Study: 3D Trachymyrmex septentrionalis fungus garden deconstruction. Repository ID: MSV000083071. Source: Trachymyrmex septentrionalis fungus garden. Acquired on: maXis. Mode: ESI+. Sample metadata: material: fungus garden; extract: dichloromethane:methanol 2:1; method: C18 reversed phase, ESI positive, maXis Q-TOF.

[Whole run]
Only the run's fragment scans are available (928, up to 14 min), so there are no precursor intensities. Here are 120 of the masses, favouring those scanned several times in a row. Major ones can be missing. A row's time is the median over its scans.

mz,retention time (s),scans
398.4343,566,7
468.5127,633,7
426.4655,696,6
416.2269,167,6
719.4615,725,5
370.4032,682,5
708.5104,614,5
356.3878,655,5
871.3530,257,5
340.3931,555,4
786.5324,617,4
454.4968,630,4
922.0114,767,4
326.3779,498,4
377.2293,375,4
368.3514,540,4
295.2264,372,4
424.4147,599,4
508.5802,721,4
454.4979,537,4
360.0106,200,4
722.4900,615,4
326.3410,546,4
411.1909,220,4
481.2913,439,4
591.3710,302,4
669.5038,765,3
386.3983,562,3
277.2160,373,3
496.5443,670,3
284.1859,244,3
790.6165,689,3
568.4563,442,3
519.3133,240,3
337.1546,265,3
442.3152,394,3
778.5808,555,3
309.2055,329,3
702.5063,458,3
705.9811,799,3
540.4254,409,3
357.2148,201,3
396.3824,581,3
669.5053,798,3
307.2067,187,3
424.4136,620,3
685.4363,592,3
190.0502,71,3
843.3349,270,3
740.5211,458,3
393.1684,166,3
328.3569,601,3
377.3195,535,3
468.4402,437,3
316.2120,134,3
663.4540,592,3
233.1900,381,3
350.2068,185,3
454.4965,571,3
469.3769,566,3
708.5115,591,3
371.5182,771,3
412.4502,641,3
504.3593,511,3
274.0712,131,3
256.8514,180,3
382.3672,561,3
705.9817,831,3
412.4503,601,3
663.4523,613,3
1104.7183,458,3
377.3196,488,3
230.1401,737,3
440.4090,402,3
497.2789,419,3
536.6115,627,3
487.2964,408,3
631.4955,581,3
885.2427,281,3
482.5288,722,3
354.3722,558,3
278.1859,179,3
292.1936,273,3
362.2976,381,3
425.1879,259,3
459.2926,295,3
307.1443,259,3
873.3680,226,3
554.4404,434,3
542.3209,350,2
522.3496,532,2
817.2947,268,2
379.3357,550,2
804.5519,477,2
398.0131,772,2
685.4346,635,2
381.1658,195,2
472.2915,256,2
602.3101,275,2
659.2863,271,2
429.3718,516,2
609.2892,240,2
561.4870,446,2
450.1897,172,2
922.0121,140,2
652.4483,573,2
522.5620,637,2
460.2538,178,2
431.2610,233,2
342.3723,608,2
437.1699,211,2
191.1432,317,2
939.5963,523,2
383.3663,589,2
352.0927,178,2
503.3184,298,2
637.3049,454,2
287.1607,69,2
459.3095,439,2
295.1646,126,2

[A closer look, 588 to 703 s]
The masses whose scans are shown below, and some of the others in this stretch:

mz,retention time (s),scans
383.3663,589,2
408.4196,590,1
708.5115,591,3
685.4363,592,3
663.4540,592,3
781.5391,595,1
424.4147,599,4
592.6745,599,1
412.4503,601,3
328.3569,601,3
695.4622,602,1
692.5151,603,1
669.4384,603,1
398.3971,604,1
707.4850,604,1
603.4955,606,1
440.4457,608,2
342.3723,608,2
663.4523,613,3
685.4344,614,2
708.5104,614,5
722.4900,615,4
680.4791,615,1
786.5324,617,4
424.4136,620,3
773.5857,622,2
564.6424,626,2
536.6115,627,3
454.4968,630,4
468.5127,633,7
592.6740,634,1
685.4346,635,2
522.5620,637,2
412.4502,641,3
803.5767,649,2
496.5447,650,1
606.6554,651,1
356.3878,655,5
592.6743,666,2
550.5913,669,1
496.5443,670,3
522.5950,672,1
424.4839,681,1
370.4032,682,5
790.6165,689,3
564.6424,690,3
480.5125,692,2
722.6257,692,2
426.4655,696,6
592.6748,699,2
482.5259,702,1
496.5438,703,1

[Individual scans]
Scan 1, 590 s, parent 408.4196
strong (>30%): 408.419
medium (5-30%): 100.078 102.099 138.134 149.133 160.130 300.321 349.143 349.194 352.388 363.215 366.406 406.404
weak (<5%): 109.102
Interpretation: Best ion formula, uncertain: C27H54NO+. This scan alone may not settle the call.

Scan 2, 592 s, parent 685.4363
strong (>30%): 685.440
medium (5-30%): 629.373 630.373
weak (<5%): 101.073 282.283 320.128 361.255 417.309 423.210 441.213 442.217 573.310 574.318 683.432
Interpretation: Ion C42H63NaO4P+, likely [M+Na]+ of C42H63O4P; structure open. Another ion of the same compound would help confirm this.
Peak assignments: 685.440 = precursor; 629.373 = C38H55NaO4P+ (loss of C4H8); 574.318 = C34H48NaO4P+•; 573.310 = C34H47NaO4P+; 417.309 = C21H47NaO4P+; 361.255 = C26H33O+

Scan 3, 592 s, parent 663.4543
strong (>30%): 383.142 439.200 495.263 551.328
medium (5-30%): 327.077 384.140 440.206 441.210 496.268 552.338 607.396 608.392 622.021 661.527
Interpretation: Comes out with scan 2, and together they fit one molecule, C42H63O4P, as [M+Na]+ there and [M+H]+ here. [M+H]+ of C42H63O4P, probably Tris(2,4-di-tert-butylphenyl)phosphate, CC(C)(C)c1ccc(OP(=O)(Oc2ccc(C(C)(C)C)cc2C(C)(C)C)Oc2ccc(C(C)(C)C)cc2C(C)(C)C)c(C(C)(C)C)c1.

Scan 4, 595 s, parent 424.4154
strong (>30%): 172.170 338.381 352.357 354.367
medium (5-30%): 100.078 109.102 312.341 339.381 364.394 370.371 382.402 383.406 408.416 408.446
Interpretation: Best ion formula, uncertain: C27H54NO2+.

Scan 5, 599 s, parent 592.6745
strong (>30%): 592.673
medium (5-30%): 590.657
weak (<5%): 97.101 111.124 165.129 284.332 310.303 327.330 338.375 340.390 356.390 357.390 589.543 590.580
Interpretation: Best ion formula, uncertain: C41H86N+.

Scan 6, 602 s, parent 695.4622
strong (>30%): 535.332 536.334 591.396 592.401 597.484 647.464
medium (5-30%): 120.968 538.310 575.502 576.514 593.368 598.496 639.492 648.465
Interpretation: Best ion formula, uncertain: C37H69NaO8P+. This scan alone may not settle the call.

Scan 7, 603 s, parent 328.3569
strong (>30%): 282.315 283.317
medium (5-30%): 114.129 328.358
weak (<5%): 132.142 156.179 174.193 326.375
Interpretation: Best ion formula, uncertain: C21H46NO+.
Peak assignments: 328.358 = precursor; 282.315 = C19H40N+ (loss of C2H6O); 114.129 = C7H16N+

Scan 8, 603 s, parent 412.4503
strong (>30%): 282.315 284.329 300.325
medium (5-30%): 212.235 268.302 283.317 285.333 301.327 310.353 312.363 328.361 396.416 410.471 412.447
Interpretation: Best ion formula, uncertain: C27H58NO+. This scan alone may not settle the call.

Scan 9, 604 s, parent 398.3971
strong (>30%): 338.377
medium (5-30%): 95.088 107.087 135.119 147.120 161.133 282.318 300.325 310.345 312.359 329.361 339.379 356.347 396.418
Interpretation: The ion is C25H52NO2+. This scan alone may not settle the call.

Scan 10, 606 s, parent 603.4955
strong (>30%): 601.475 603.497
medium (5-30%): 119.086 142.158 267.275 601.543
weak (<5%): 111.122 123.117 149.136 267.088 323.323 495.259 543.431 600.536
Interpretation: Best ion formula, uncertain: C38H67O5+. This scan alone may not settle the call.

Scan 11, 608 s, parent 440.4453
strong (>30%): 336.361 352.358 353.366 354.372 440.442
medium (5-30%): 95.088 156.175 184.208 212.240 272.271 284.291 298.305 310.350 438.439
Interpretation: Best ion formula, uncertain: C28H58NO2+.
Peak assignments: 354.372 = C23H48NO+ (loss of C5H10O); 352.358 = C23H46NO+ (loss of C5H12O); 310.350 = C21H44N+; 184.208 = C12H26N+; 156.175 = C10H22N+

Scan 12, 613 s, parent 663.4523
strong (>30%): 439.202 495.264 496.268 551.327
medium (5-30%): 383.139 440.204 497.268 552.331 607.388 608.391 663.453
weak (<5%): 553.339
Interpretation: [M+H]+ of Tris(2,4-di-tert-butylphenyl)phosphate (C42H63O4P); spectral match. CC(C)(C)c1ccc(OP(=O)(Oc2ccc(C(C)(C)C)cc2C(C)(C)C)Oc2ccc(C(C)(C)C)cc2C(C)(C)C)c(C(C)(C)C)c1. Compound class: Organic acids and derivatives / Organic phosphoric acids and derivatives.
Peak assignments: 663.453 = precursor; 551.327 = C34H48O4P+; 439.202 = C26H32O4P+

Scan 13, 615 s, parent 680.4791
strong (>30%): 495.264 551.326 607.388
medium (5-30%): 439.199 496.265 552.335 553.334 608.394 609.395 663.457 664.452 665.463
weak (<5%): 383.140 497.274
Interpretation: Comes out with scan 12, and the two masses fit one molecule, C42H63O4P, as [M+H]+ there and [M+NH4]+ here. That would make the ion C42H67NO4P+.

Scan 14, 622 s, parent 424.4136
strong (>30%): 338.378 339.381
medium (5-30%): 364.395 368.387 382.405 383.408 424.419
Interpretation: Best ion formula, uncertain: C27H54NO2+.
Peak assignments: 424.419 = precursor; 382.405 = C25H52NO+ (loss of C2H2O); 364.395 = C25H50N+ (loss of C2H4O2); 338.378 = C23H48N+ (loss of C4H6O2)

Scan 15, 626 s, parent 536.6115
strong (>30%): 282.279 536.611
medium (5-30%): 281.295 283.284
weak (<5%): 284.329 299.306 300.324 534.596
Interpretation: Best ion formula, uncertain: C37H78N+.

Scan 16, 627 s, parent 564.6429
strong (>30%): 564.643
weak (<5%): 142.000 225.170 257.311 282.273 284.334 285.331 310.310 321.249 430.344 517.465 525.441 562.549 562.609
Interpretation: Best ion formula, uncertain: C39H82N+.

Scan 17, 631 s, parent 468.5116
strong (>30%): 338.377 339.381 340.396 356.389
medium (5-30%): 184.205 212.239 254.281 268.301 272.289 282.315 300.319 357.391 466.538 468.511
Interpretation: Best ion formula, uncertain: C31H66NO+.
Peak assignments: 468.511 = precursor; 356.389 = C23H50NO+; 340.396 = C23H50N+; 282.315 = C19H40N+; 268.301 = C18H38N+; 212.239 = C14H30N+

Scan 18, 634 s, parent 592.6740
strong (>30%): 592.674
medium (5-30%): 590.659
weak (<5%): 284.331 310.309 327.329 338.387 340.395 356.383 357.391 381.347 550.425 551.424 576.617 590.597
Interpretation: The ion is C41H86N+. This scan alone may not settle the call.

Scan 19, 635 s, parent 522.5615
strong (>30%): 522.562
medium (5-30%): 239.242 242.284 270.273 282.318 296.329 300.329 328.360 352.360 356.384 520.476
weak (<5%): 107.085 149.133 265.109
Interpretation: Best ion formula, uncertain: C35H72NO+. This scan alone may not settle the call.

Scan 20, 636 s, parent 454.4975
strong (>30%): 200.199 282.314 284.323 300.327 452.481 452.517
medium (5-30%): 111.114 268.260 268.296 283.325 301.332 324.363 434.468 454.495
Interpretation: Best ion formula, uncertain: C30H64NO+. This scan alone may not settle the call.

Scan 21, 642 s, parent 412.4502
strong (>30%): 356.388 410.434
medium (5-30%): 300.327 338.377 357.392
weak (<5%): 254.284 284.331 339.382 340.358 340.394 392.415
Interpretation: Best ion formula, uncertain: C27H58NO+.
Peak assignments: 356.388 = C23H50NO+ (loss of C4H8); 338.377 = C23H48N+ (loss of C4H10O); 300.327 = C19H42NO+

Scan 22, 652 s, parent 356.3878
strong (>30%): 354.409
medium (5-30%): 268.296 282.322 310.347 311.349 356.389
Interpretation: Best ion formula, uncertain: C23H50NO+. Possibly formed in the source. Much of the strong signal is not assigned to this ion.

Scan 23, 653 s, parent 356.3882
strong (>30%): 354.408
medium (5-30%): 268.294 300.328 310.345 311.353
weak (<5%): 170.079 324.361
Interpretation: Best ion formula, uncertain: C23H50NO+. Possibly formed in the source. Much of the strong signal is not assigned to this ion.

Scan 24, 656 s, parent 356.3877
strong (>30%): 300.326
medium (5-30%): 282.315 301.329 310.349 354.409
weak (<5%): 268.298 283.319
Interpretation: Best ion formula, uncertain: C23H50NO+. Possibly formed in the source.
Peak assignments: 310.349 = C21H44N+ (loss of C2H6O); 300.326 = C19H42NO+ (loss of C4H8); 282.315 = C19H40N+ (loss of C4H10O)

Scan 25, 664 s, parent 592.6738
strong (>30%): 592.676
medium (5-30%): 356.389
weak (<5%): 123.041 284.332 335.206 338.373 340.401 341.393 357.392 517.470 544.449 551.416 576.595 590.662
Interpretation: Best ion formula, uncertain: C41H86N+. This scan alone may not settle the call.

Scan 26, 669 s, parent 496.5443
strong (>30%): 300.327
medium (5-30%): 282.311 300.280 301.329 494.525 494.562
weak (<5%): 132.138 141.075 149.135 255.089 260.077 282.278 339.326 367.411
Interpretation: The ion is C33H70NO+. This scan alone may not settle the call.
Peak assignments: 300.327 = C19H42NO+; 132.138 = C7H18NO+

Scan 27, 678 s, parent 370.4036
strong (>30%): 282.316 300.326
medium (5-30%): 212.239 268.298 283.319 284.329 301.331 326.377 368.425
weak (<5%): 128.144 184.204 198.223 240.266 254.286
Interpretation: Best ion formula, uncertain: C24H52NO+. This scan alone may not settle the call.
Peak assignments: 300.326 = C19H42NO+ (loss of C5H10); 282.316 = C19H40N+ (loss of C5H12O); 254.286 = C17H36N+; 212.239 = C14H30N+; 198.223 = C13H28N+; 128.144 = C8H18N+

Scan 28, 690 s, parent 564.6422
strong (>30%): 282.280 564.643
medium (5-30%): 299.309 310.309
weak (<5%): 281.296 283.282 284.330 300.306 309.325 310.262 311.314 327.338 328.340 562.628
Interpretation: Best ion formula, uncertain: C39H82N+. This scan alone may not settle the call.

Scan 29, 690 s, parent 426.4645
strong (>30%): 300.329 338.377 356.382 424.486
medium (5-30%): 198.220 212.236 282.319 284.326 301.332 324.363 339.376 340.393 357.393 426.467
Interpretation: Best ion formula, uncertain: C28H60NO+. This scan alone may not settle the call. Much of the strong signal is not assigned to this ion.

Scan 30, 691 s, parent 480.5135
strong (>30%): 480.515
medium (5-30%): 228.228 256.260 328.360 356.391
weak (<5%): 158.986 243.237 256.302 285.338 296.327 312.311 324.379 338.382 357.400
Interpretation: Best ion formula, uncertain: C32H66NO+. This scan alone may not settle the call.

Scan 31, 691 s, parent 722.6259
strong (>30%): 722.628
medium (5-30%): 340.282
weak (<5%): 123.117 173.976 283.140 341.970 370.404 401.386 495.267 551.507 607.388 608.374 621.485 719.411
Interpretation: The ion is C42H85NNaO6+. Another ion of the same compound would help confirm this.
Peak assignments: 722.628 = precursor; 370.404 = C24H52NO+; 340.282 = C18H39NNaO3+; 123.117 = C9H15+

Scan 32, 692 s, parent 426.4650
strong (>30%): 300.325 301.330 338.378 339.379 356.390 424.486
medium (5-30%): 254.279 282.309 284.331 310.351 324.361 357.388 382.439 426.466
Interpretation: Best ion formula, uncertain: C28H60NO+. This scan alone may not settle the call.
Peak assignments: 426.466 = precursor; 356.390 = C23H50NO+ (loss of C5H10); 338.378 = C23H48N+ (loss of C5H12O); 300.325 = C19H42NO+; 284.331 = C19H42N+

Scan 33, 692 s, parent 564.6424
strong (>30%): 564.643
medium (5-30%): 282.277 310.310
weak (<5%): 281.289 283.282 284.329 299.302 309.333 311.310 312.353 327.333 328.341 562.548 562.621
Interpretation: Best ion formula, uncertain: C39H82N+. This scan alone may not settle the call.

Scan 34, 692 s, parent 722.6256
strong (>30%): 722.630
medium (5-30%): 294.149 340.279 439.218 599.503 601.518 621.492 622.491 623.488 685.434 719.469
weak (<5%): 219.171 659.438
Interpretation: The ion is C42H85NNaO6+. Another ion of the same compound would help confirm this.

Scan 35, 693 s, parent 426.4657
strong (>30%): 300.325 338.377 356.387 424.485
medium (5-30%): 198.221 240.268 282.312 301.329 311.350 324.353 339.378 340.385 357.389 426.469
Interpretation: Best ion formula, uncertain: C28H60NO+. This scan alone may not settle the call.
Peak assignments: 426.469 = precursor; 338.377 = C23H48N+ (loss of C5H12O); 300.325 = C19H42NO+; 240.268 = C16H34N+

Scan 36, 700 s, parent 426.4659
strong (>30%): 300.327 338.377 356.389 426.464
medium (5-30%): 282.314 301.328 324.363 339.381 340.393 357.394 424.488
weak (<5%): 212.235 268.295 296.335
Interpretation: Best ion formula, uncertain: C28H60NO+. This scan alone may not settle the call.
Peak assignments: 426.464 = precursor; 356.389 = C23H50NO+ (loss of C5H10); 340.393 = C23H50N+ (loss of C5H10O); 338.377 = C23H48N+ (loss of C5H12O); 324.363 = C22H46N+; 300.327 = C19H42NO+

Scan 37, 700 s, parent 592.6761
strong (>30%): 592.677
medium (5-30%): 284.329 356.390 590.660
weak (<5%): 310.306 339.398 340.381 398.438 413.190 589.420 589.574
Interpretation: Best ion formula, uncertain: C41H86N+.

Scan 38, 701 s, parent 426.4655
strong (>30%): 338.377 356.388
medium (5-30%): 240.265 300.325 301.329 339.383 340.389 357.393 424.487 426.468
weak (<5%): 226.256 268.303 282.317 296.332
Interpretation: Best ion formula, uncertain: C28H60NO+. This scan alone may not settle the call.

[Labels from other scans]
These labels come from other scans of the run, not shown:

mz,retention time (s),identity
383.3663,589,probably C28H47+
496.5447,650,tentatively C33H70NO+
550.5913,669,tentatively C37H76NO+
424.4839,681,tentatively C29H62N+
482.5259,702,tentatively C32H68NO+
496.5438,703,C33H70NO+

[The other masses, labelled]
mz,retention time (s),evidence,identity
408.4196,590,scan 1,tentatively C27H54NO+
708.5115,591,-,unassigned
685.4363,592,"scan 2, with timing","probably [M+Na]+ of the molecule that gives 663.4540 (likely Tris(2,4-di-tert-butylphenyl)phosphate), usually a lab contaminant"
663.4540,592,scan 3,"likely Tris(2,4-di-tert-butylphenyl)phosphate, C42H63O4P [M+H]+, usually a lab contaminant"
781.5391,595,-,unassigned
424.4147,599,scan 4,tentatively C27H54NO2+
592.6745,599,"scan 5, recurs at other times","tentatively C41H86N+ (perhaps background, or a peak's tail)"
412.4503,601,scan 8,tentatively C27H58NO+
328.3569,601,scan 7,tentatively C21H46NO+
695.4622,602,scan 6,tentatively C37H69NaO8P+
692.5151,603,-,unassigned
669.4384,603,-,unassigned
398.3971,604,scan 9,probably C25H52NO2+
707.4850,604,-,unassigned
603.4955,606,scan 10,tentatively C38H67O5+
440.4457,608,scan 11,tentatively C28H58NO2+
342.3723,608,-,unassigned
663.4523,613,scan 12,"putatively Tris(2,4-di-tert-butylphenyl)phosphate, C42H63O4P [M+H]+, usually a lab contaminant"
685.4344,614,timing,"probably [M+Na]+ of the molecule that gives 663.4523 (putatively Tris(2,4-di-tert-butylphenyl)phosphate), usually a lab contaminant"
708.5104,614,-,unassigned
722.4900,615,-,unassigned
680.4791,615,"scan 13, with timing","probably [M+NH4]+ of the molecule that gives 663.4523 (putatively Tris(2,4-di-tert-butylphenyl)phosphate), usually a lab contaminant"
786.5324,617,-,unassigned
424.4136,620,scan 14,tentatively C27H54NO2+
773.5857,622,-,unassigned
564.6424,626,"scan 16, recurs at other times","tentatively C39H82N+ (perhaps background, or a peak's tail)"
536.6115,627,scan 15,tentatively C37H78N+
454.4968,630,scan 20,tentatively C30H64NO+
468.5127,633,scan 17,tentatively C31H66NO+
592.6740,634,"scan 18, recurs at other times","probably C41H86N+ (perhaps background, or a peak's tail)"
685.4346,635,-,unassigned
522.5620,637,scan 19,tentatively C35H72NO+
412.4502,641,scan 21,tentatively C27H58NO+
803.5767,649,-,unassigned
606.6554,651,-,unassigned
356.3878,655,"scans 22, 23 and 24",tentatively C23H50NO+ (the spectrum may be mixed)
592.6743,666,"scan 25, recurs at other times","tentatively C41H86N+ (perhaps background, or a peak's tail)"
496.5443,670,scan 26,probably C33H70NO+
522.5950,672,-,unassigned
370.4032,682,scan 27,tentatively C24H52NO+
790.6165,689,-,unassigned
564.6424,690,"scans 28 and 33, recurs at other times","tentatively C39H82N+ (perhaps background, or a peak's tail)"
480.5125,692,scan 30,tentatively C32H66NO+
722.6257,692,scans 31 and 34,probably C42H85NNaO6+
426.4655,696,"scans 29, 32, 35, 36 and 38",tentatively C28H60NO+ (the spectrum may be mixed)
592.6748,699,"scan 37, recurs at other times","tentatively C41H86N+ (perhaps background, or a peak's tail)"

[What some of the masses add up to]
- At 592 s, 2 masses probably come from one molecule, likely Tris(2,4-di-tert-butylphenyl)phosphate (C42H63O4P), usually a lab contaminant: 663.4540 [M+H]+ and 685.4363 [M+Na]+.
- At 613 s, 3 masses probably come from one molecule, putatively Tris(2,4-di-tert-butylphenyl)phosphate (C42H63O4P), usually a lab contaminant: 663.4523 [M+H]+, 685.4344 [M+Na]+ and 680.4791 [M+NH4]+.